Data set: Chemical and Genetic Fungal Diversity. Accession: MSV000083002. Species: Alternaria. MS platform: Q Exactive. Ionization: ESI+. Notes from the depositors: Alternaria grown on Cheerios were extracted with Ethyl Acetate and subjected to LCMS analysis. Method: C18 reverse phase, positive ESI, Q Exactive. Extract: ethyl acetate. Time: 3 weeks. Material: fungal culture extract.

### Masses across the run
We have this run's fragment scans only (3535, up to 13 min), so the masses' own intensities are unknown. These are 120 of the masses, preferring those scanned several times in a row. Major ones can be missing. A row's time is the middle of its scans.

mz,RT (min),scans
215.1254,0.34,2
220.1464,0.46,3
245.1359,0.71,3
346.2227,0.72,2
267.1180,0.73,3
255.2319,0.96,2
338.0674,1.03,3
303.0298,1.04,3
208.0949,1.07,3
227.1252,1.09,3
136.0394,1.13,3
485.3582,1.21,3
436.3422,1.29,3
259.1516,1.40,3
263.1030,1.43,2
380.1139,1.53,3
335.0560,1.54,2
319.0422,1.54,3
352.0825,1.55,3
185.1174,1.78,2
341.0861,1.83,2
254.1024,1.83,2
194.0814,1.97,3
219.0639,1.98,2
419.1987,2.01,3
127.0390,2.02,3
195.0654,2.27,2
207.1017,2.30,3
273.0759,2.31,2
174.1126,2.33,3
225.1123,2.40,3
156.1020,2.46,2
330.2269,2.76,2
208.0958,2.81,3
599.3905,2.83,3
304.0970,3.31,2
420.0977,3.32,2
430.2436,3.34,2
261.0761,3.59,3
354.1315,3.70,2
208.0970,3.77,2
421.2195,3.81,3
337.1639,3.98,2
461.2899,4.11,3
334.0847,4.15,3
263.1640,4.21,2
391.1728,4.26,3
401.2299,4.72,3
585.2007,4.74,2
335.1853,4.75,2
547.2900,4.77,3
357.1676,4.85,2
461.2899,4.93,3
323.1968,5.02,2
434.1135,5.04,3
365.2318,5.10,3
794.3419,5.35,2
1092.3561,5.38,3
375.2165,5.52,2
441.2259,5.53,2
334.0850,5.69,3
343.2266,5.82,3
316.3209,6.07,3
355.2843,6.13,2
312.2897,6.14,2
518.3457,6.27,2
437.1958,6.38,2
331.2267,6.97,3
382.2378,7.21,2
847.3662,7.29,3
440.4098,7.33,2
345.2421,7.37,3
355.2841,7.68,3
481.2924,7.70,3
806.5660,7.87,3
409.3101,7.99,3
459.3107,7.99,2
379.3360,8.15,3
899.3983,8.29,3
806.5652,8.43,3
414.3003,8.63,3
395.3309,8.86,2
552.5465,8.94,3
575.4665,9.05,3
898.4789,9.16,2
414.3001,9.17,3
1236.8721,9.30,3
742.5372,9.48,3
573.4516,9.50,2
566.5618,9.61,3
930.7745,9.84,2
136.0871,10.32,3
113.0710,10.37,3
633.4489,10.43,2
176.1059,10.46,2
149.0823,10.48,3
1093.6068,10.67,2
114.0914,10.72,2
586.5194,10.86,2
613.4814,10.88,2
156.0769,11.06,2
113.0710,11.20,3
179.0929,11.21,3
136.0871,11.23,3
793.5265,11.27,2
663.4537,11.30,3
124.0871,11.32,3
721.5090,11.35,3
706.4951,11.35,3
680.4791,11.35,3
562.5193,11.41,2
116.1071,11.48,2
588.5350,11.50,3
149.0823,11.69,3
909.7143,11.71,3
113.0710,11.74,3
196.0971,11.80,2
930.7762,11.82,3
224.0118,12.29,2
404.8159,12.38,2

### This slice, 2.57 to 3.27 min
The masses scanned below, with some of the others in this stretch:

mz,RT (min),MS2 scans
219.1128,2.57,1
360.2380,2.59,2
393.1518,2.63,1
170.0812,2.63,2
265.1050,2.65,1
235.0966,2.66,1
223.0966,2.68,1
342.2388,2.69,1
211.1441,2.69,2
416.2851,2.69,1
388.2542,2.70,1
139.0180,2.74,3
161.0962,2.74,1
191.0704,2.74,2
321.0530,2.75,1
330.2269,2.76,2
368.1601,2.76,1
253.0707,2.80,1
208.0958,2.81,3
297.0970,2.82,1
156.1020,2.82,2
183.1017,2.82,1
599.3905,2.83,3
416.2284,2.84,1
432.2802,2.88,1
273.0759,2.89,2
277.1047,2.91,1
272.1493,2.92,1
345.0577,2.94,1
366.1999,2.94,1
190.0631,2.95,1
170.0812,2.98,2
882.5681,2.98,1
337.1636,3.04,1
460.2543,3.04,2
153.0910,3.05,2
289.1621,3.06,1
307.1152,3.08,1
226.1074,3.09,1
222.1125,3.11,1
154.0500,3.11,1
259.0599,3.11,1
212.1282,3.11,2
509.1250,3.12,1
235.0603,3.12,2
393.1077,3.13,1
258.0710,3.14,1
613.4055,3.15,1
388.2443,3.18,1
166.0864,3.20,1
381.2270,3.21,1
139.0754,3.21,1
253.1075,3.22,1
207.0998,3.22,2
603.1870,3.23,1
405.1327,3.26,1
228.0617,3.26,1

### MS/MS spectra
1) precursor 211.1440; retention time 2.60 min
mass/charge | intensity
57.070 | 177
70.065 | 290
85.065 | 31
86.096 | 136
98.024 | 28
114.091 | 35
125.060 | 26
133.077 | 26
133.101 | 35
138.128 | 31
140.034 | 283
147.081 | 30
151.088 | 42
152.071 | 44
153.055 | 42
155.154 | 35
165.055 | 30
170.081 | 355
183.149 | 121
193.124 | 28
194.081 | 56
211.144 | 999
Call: C11H19N2O2+; most likely C11H18N2O2 as [M+H]+. No structure assigned. Confidence 0.93.
Ranked candidates for C11H18N2O2 [M+H]+:
- Cyclo(proline-leucine), CC(C)CC1NC(=O)C2CCCN2C1=O (0.12)
- none of these (0.88)
Assigned peaks:
- 57.070 C4H9+
- 70.065 C4H8N+
- 85.065 C5H9O+
- 86.096 C5H12N+
- 98.024 C4H4NO2+
- 114.091 C6H12NO+ (C5H7NO lost)
- 125.060 C7H9O2+ (C4H10N2 lost)
- 133.077 C8H9N2+
- 133.101 C10H13+ (CH6N2O2 lost)
- 138.128 C9H16N+ (C2H3NO2 lost)
- 147.081 C10H11O+
- 151.088 C8H11N2O+ (C3H8O lost)
- 152.071 C8H10NO2+ (C3H9N lost)
- 155.154 C9H19N2+ (C2O2 lost)
- 183.149 C10H19N2O+ (CO lost)
- 211.144 C11H19N2O2+ (precursor)

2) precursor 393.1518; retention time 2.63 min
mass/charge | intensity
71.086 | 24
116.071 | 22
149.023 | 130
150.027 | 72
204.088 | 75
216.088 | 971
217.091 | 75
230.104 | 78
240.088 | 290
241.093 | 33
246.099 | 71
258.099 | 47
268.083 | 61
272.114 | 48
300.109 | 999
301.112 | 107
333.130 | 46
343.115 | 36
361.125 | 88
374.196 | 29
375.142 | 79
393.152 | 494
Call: [M+H]+ of C16H20N6O6; best candidate, uncertain: COC(=O)NC(C(=O)OC)C(O)Cc1c(C)nc2n(C)c3nc[nH]c3c(=O)n12. Confidence 0.67. Likely class: Carboxylic acids and derivatives.
Ranked candidates for C16H20N6O6 [M+H]+:
- COC(=O)NC(C(=O)OC)C(O)Cc1c(C)nc2n(C)c3nc[nH]c3c(=O)n12 (0.67)
- COC(=O)NC(CC(O)c1c(C)nc2n(C)c3nc[nH]c3c(=O)n12)C(=O)OC (in silico) (0.03)
- none of these (0.30)
Assigned peaks:
- 149.023 C8H5O3+
- 204.088 C9H10N5O+
- 216.088 C10H10N5O+
- 230.104 C11H12N5O+
- 240.088 C12H10N5O+
- 246.099 C11H12N5O2+
- 258.099 C12H12N5O2+
- 268.083 C13H10N5O2+
- 272.114 C13H14N5O2+
- 300.109 C14H14N5O3+ (C2H7NO3 lost)
- 333.130 C14H17N6O4+ (C2H4O2 lost)
- 361.125 C15H17N6O5+ (CH4O lost)
- 375.142 C16H19N6O5+ (H2O lost)
- 393.152 C16H21N6O6+ (precursor)

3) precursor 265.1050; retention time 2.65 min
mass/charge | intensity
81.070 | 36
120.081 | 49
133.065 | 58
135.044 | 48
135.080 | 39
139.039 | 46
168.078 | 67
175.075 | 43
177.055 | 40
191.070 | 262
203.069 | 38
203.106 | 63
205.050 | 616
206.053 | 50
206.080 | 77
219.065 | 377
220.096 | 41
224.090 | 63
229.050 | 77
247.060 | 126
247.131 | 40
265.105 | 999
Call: Ion formula probably C12H18NaO5+. A better scan would help confirm this.

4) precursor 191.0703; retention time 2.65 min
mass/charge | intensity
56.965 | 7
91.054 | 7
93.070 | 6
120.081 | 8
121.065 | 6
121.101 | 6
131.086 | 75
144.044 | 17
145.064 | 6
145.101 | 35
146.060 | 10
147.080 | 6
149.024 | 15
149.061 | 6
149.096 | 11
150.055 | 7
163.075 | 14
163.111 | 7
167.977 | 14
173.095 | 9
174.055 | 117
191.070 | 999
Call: Ion formula probably C11H11O3+. A better scan would help confirm this.

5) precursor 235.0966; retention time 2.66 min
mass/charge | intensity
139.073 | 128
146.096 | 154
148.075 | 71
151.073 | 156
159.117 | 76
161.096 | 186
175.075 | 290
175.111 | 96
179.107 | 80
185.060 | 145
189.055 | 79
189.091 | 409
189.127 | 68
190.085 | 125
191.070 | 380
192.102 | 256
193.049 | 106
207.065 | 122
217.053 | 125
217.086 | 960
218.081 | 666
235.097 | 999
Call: C13H15O4+; most likely C13H14O4 as [M+H]+. No structure assigned. Confidence 0.88.
Assigned peaks:
- 161.096 C11H13O+ (C2H2O3 lost)
- 175.075 C11H11O2+ (C2H4O2 lost)
- 179.107 C11H15O2+ (C2O2 lost)
- 185.060 C12H9O2+
- 189.055 C11H9O3+ (C2H6O lost)
- 189.091 C12H13O2+ (CH2O2 lost)
- 191.070 C11H11O3+ (C2H4O lost)
- 193.049 C10H9O4+ (C3H6 lost)
- 207.065 C11H11O4+ (C2H4 lost)
- 217.086 C13H13O3+ (H2O lost)
- 235.097 C13H15O4+ (precursor)

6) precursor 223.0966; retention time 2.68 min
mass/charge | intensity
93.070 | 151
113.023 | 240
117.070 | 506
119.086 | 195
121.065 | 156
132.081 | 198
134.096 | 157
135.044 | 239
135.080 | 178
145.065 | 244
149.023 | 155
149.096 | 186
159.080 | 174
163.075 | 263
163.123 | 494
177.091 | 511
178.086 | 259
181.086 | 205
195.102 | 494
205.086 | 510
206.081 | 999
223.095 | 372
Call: C12H15O4+; most likely C12H14O4 as [M+H]+. No structure assigned. Confidence 0.82.
Assigned peaks:
- 93.070 C7H9+
- 113.023 C5H5O3+
- 117.070 C9H9+
- 119.086 C9H11+
- 121.065 C8H9O+
- 135.044 C8H7O2+ (C4H8O2 lost)
- 135.080 C9H11O+ (C3H4O3 lost)
- 145.065 C10H9O+ (C2H6O3 lost)
- 149.023 C8H5O3+ (C4H10O lost)
- 149.096 C10H13O+ (C2H2O3 lost)
- 159.080 C11H11O+ (CH2O2 + H2O lost)
- 163.075 C10H11O2+ (C2H4O2 lost)
- 177.091 C11H13O2+ (CH2O2 lost)
- 181.086 C10H13O3+ (C2H2O lost)
- 195.102 C11H15O3+ (CO lost)
- 205.086 C12H13O3+ (H2O lost)
- 223.095 C12H15O4+ (precursor)

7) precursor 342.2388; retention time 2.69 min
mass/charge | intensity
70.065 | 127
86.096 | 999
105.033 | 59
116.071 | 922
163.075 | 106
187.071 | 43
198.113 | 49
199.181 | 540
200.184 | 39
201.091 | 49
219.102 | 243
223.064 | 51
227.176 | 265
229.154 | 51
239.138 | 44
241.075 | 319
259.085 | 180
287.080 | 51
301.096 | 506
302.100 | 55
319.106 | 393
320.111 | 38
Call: C17H32N3O4+; most likely C17H31N3O4 as [M+H]+. No structure assigned. Confidence 0.86.
Ranked candidates for C17H31N3O4 [M+H]+:
- Ile-Ile-Pro, CCC(C)C(N)C(=O)NC(C(=O)N1CCCC1C(=O)O)C(C)CC (0.21)
- Ile-Leu-Pro, CCC(C)C(N)C(=O)NC(CC(C)C)C(=O)N1CCCC1C(=O)O (0.17)
- Leu-Ile-Pro, CCC(C)C(NC(=O)C(N)CC(C)C)C(=O)N1CCCC1C(=O)O (0.15)
- Leu-Leu-Pro, CC(C)CC(N)C(=O)NC(CC(C)C)C(=O)N1CCCC1C(=O)O (0.10)
- none of these (0.37)
Assigned peaks:
- 70.065 C4H8N+
- 86.096 C5H12N+
- 105.033 C7H5O+
- 116.071 C5H10NO2+
- 163.075 C10H11O2+
- 187.071 C7H11N2O4+
- 198.113 C10H16NO3+
- 199.181 C11H23N2O+
- 227.176 C12H23N2O2+
- 229.154 C11H21N2O3+

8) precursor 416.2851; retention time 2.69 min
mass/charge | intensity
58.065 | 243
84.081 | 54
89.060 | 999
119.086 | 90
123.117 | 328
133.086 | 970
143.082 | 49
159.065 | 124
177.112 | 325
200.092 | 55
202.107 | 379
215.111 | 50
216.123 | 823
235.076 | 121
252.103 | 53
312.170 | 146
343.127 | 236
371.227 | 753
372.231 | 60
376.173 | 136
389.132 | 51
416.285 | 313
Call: Ion formula probably C18H42NO9+. Confidence 0.82. Likely class: Organooxygen compounds. A better scan would help confirm this.
Assigned peaks:
- 89.060 C4H9O2+
- 119.086 C9H11+
- 123.117 C9H15+
- 133.086 C6H13O3+
- 159.065 C7H11O4+
- 177.112 C8H17O4+
- 200.092 C9H14NO4+
- 202.107 C9H16NO4+
- 216.123 C10H18NO4+
- 371.227 C16H35O9+ (C2H7N lost)
- 416.285 C18H42NO9+ (precursor)

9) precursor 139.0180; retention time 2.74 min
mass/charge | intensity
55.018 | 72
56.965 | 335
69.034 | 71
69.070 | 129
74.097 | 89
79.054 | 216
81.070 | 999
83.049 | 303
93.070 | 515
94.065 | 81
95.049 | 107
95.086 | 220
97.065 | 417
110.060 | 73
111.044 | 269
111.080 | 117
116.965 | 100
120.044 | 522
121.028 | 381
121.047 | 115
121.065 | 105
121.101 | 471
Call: Unknown.

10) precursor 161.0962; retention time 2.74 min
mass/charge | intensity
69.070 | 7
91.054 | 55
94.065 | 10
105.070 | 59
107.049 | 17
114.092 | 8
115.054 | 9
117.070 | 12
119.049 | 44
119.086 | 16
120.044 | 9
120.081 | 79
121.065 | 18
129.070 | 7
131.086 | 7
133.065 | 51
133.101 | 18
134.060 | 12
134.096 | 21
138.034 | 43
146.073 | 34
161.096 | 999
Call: Mass differences fit CO to 133.101, C2H4 to 133.065, C2H2O to 119.086, C3H6 to 119.049. By mass alone: 133.101 C10H13+, 131.086 C10H11+, 129.070 C10H9+, 121.065 C8H9O+, 120.081 C8H10N+, 119.086 C9H11+, 117.070 C9H9+, 115.054 C9H7+, 107.049 C7H7O+, 105.070 C8H9+, 94.065 C6H8N+, 91.054 C7H7+, 69.070 C5H9+. Commonly read as 120.081 (phenylalanine immonium), 91.054 (benzyl or tropylium), though other structures fit.

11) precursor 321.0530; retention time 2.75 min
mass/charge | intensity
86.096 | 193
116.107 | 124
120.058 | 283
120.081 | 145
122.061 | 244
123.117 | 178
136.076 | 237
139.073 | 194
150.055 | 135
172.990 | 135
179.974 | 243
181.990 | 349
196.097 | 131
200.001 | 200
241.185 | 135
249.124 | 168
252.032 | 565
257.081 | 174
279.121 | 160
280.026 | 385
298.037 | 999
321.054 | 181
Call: Likely iron adduct ion: FeC13H17N2O4+. A better scan would help confirm this. Confidence 0.71.

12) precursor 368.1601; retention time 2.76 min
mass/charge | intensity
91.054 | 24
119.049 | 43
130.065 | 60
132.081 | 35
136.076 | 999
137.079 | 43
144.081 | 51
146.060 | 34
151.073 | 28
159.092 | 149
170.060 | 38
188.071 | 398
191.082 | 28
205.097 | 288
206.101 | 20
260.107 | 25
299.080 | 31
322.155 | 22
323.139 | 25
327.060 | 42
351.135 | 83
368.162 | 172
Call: [M+H]+ of C20H21N3O4; probably YW dipeptide, NC(Cc1ccc(O)cc1)C(=O)NC(Cc1c[nH]c2ccccc12)C(=O)O or a near isomer. Confidence 0.74. Likely class: Carboxylic acids and derivatives.
Assigned peaks:
- 119.049 C8H7O+
- 130.065 C9H8N+
- 136.076 C8H10NO+
- 144.081 C10H10N+
- 159.092 C10H11N2+
- 188.071 C11H10NO2+
- 205.097 C11H13N2O2+
- 351.135 C20H19N2O4+ (NH3 lost)
- 368.162 C20H22N3O4+ (precursor)

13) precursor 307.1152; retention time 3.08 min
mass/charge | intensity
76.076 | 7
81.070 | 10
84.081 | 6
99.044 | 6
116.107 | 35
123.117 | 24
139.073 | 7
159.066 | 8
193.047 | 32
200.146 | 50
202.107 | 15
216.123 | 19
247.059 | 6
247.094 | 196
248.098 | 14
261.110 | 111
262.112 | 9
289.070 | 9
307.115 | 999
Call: C14H20NaO6+; most likely C14H20O6 as [M+Na]+. No structure assigned. Confidence 0.94.
Assigned peaks:
- 81.070 C6H9+
- 123.117 C9H15+
- 159.066 C7H11O4+
- 193.047 C8H10NaO4+
- 247.094 C12H16NaO4+ (C2H4O2 lost)
- 261.110 C13H18NaO4+ (CH2O2 lost)
- 307.115 C14H20NaO6+ (precursor)

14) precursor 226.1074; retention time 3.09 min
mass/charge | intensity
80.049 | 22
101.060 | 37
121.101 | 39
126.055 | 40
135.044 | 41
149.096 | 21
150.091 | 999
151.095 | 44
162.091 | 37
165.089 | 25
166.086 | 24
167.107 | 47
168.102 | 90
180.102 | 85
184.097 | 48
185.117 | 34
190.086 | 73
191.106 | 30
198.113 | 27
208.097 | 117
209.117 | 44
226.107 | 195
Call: C11H16NO4+; most likely C11H15NO4 as [M+H]+. No structure assigned. Confidence 0.98.
Assigned peaks:
- 135.044 C8H7O2+ (C3H9NO2 lost)
- 150.091 C9H12NO+ (C2H4O3 lost)
- 167.107 C10H15O2+ (CHNO2 lost)
- 168.102 C9H14NO2+ (C2H2O2 lost)
- 180.102 C10H14NO2+ (CH2O2 lost)
- 184.097 C9H14NO3+ (C2H2O lost)
- 190.086 C11H12NO2+ (2 H2O lost)
- 208.097 C11H14NO3+ (H2O lost)
- 226.107 C11H16NO4+ (precursor)

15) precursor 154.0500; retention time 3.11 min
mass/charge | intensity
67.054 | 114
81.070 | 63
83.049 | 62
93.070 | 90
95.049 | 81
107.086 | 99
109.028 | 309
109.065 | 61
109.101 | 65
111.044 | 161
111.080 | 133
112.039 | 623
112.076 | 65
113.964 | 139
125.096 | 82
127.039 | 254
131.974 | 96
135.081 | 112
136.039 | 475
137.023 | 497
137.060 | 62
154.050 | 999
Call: The ion is C7H8NO3+. Confidence 1.00.
Assigned peaks:
- 67.054 C5H7+ (C2HNO3 lost)
- 83.049 C5H7O+ (C2HNO2 lost)
- 95.049 C6H7O+ (CHNO2 lost)
- 109.028 C6H5O2+ (CH3NO lost)
- 111.044 C6H7O2+ (HNCO lost)
- 112.039 C5H6NO2+ (C2H2O lost)
- 127.039 C6H7O3+ (HCN lost)
- 136.039 C7H6NO2+ (H2O lost)
- 137.023 C7H5O3+ (NH3 lost)
- 154.050 C7H8NO3+ (precursor)

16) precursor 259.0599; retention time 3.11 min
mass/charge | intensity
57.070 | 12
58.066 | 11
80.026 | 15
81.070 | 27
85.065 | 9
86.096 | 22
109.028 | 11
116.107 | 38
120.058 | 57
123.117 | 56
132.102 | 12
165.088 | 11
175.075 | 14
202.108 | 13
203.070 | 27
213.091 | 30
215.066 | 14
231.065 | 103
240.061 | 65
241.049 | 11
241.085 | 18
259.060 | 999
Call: Mass differences fit H2O to 241.049, CO to 231.065. By mass alone: 109.028 C6H5O2+, 85.065 C5H9O+, 58.066 C3H8N+, 57.070 C4H9+.

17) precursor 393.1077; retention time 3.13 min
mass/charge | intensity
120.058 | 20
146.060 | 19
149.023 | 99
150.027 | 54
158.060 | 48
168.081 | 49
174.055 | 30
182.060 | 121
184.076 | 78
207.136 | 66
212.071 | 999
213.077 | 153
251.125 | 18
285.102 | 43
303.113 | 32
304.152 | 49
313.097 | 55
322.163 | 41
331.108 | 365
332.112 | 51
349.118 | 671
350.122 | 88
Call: Ion formula probably C21H17N2O6+. Confidence 0.59.
Assigned peaks:
- 149.023 C8H5O3+
- 158.060 C10H8NO+
- 168.081 C12H10N+
- 182.060 C12H8NO+
- 184.076 C12H10NO+
- 212.071 C13H10NO2+
- 285.102 C19H13N2O+
- 313.097 C20H13N2O2+ (CH4O4 lost)
- 331.108 C20H15N2O3+ (CH2O3 lost)
- 349.118 C20H17N2O4+ (CO2 lost)

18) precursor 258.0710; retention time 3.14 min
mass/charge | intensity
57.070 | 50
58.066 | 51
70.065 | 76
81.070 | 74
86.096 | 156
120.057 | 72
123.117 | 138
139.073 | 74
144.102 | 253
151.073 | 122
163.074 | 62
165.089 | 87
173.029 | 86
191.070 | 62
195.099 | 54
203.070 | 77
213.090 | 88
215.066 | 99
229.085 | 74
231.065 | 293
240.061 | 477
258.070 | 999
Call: Mass differences fit H2O to 240.061, HNCO to 215.066. By mass alone: 70.065 C4H8N+, 58.066 C3H8N+, 57.070 C4H9+. Commonly read as 70.065 (proline immonium), though other structures fit.

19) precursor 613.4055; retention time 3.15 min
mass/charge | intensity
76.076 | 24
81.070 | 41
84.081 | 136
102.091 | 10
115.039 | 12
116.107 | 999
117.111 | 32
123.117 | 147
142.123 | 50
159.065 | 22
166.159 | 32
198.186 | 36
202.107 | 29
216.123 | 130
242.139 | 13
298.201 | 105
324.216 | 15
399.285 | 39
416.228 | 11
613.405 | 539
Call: C32H57N2O9+; most likely C32H56N2O9 as [M+H]+. No structure assigned. Confidence 0.78.
Assigned peaks:
- 81.070 C6H9+
- 84.081 C5H10N+
- 116.107 C6H14NO+
- 123.117 C9H15+
- 142.123 C8H16NO+
- 216.123 C10H18NO4+
- 298.201 C16H28NO4+
- 613.405 C32H57N2O9+ (precursor)

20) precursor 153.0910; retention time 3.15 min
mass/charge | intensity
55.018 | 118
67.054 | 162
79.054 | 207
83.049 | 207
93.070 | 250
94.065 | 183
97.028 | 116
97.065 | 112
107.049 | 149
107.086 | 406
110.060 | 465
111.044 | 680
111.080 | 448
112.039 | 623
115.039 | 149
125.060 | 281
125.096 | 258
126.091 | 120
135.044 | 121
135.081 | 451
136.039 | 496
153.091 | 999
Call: Mass differences fit H2O to 135.081, C2H2O to 111.080, C3H6 to 111.044, CH2O2 to 107.086. By mass alone: 135.081 C9H11O+, 125.096 C8H13O+, 125.060 C7H9O2+, 111.080 C7H11O+, 111.044 C6H7O2+, 110.060 C6H8NO+, 107.086 C8H11+, 107.049 C7H7O+, 97.065 C6H9O+, 97.028 C5H5O2+, 94.065 C6H8N+, 93.070 C7H9+, 83.049 C5H7O+, 79.054 C6H7+, 67.054 C5H7+, 55.018 C3H3O+.

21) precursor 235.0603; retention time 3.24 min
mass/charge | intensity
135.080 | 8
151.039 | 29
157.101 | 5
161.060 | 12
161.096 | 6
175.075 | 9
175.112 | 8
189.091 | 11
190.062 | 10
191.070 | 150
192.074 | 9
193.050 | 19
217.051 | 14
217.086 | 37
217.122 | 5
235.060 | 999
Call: C12H11O5+; most likely C12H10O5 as [M+H]+. No structure assigned. Confidence 1.00.
Ranked candidates for C12H10O5 [M+H]+:
- COc1ccc2c(CC(=O)O)cc(=O)oc2c1 (0.24)
- Cc1cc(O)cc2oc(CC(=O)O)cc(=O)c12 (in silico) (0.04)
- 2-(7-hydroxy-8-methyl-2-oxochromen-4-yl)acetic acid, Cc1c(O)ccc2c(CC(=O)O)cc(=O)oc12 (0.03)
- none of these (0.69)
Assigned peaks:
- 135.080 C9H11O+ (C3O4 lost)
- 151.039 C8H7O3+ (C4H4O2 lost)
- 161.060 C10H9O2+ (C2H2O3 lost)
- 191.070 C11H11O3+ (CO2 lost)
- 193.050 C10H9O4+ (C2H2O lost)
- 235.060 C12H11O5+ (precursor)

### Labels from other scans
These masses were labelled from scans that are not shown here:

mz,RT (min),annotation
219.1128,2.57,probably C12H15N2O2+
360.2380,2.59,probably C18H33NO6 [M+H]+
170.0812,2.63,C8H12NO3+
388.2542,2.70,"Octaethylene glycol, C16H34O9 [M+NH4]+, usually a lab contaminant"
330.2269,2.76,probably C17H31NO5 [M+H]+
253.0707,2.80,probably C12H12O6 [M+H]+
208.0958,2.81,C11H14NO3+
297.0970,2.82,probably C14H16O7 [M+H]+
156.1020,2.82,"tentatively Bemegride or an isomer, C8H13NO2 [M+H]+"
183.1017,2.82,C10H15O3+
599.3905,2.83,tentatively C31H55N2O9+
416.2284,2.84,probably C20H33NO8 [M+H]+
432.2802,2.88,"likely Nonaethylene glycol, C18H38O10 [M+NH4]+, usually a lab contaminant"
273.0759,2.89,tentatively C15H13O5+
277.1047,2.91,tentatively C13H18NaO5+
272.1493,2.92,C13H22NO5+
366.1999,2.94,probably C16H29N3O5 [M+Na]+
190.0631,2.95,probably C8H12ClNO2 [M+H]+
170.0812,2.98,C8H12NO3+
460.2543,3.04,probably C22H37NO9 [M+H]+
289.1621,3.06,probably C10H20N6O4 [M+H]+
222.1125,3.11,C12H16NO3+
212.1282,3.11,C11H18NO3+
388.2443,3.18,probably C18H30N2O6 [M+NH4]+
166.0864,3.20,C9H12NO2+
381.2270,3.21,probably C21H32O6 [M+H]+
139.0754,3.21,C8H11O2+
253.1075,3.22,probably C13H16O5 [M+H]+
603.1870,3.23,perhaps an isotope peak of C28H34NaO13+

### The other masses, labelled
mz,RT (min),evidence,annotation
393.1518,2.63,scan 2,"tentatively COC(=O)NC(C(=O)OC)C(O)Cc1c(C)nc2n(C)c3nc[nH]c3c(=O)n12, C16H20N6O6 [M+H]+"
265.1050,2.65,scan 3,tentatively C12H18NaO5+
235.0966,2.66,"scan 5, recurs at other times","probably C13H14O4 [M+H]+ (perhaps background, or a peak's tail)"
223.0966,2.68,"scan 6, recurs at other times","probably C12H14O4 [M+H]+ (perhaps background, or a peak's tail)"
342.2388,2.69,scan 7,probably C17H31N3O4 [M+H]+
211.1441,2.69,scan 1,probably C11H18N2O2 [M+H]+
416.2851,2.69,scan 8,tentatively C18H42NO9+
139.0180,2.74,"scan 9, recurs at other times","unlabelled (perhaps background, or a peak's tail)"
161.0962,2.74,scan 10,unlabelled
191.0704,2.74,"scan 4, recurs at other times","tentatively C11H11O3+ (perhaps background, or a peak's tail)"
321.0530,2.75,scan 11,probably an iron adduct ion
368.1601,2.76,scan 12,"likely YW dipeptide or an isomer, C20H21N3O4 [M+H]+"
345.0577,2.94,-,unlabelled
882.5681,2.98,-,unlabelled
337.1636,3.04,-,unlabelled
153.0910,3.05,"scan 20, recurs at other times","unlabelled (perhaps background, or a peak's tail)"
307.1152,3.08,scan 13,probably C14H20O6 [M+Na]+
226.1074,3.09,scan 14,probably C11H15NO4 [M+H]+
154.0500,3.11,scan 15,C7H8NO3+
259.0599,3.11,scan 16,unlabelled
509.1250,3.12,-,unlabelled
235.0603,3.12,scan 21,probably C12H10O5 [M+H]+
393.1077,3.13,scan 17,tentatively C21H17N2O6+
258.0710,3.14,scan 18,unlabelled
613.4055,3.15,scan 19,probably C32H56N2O9 [M+H]+
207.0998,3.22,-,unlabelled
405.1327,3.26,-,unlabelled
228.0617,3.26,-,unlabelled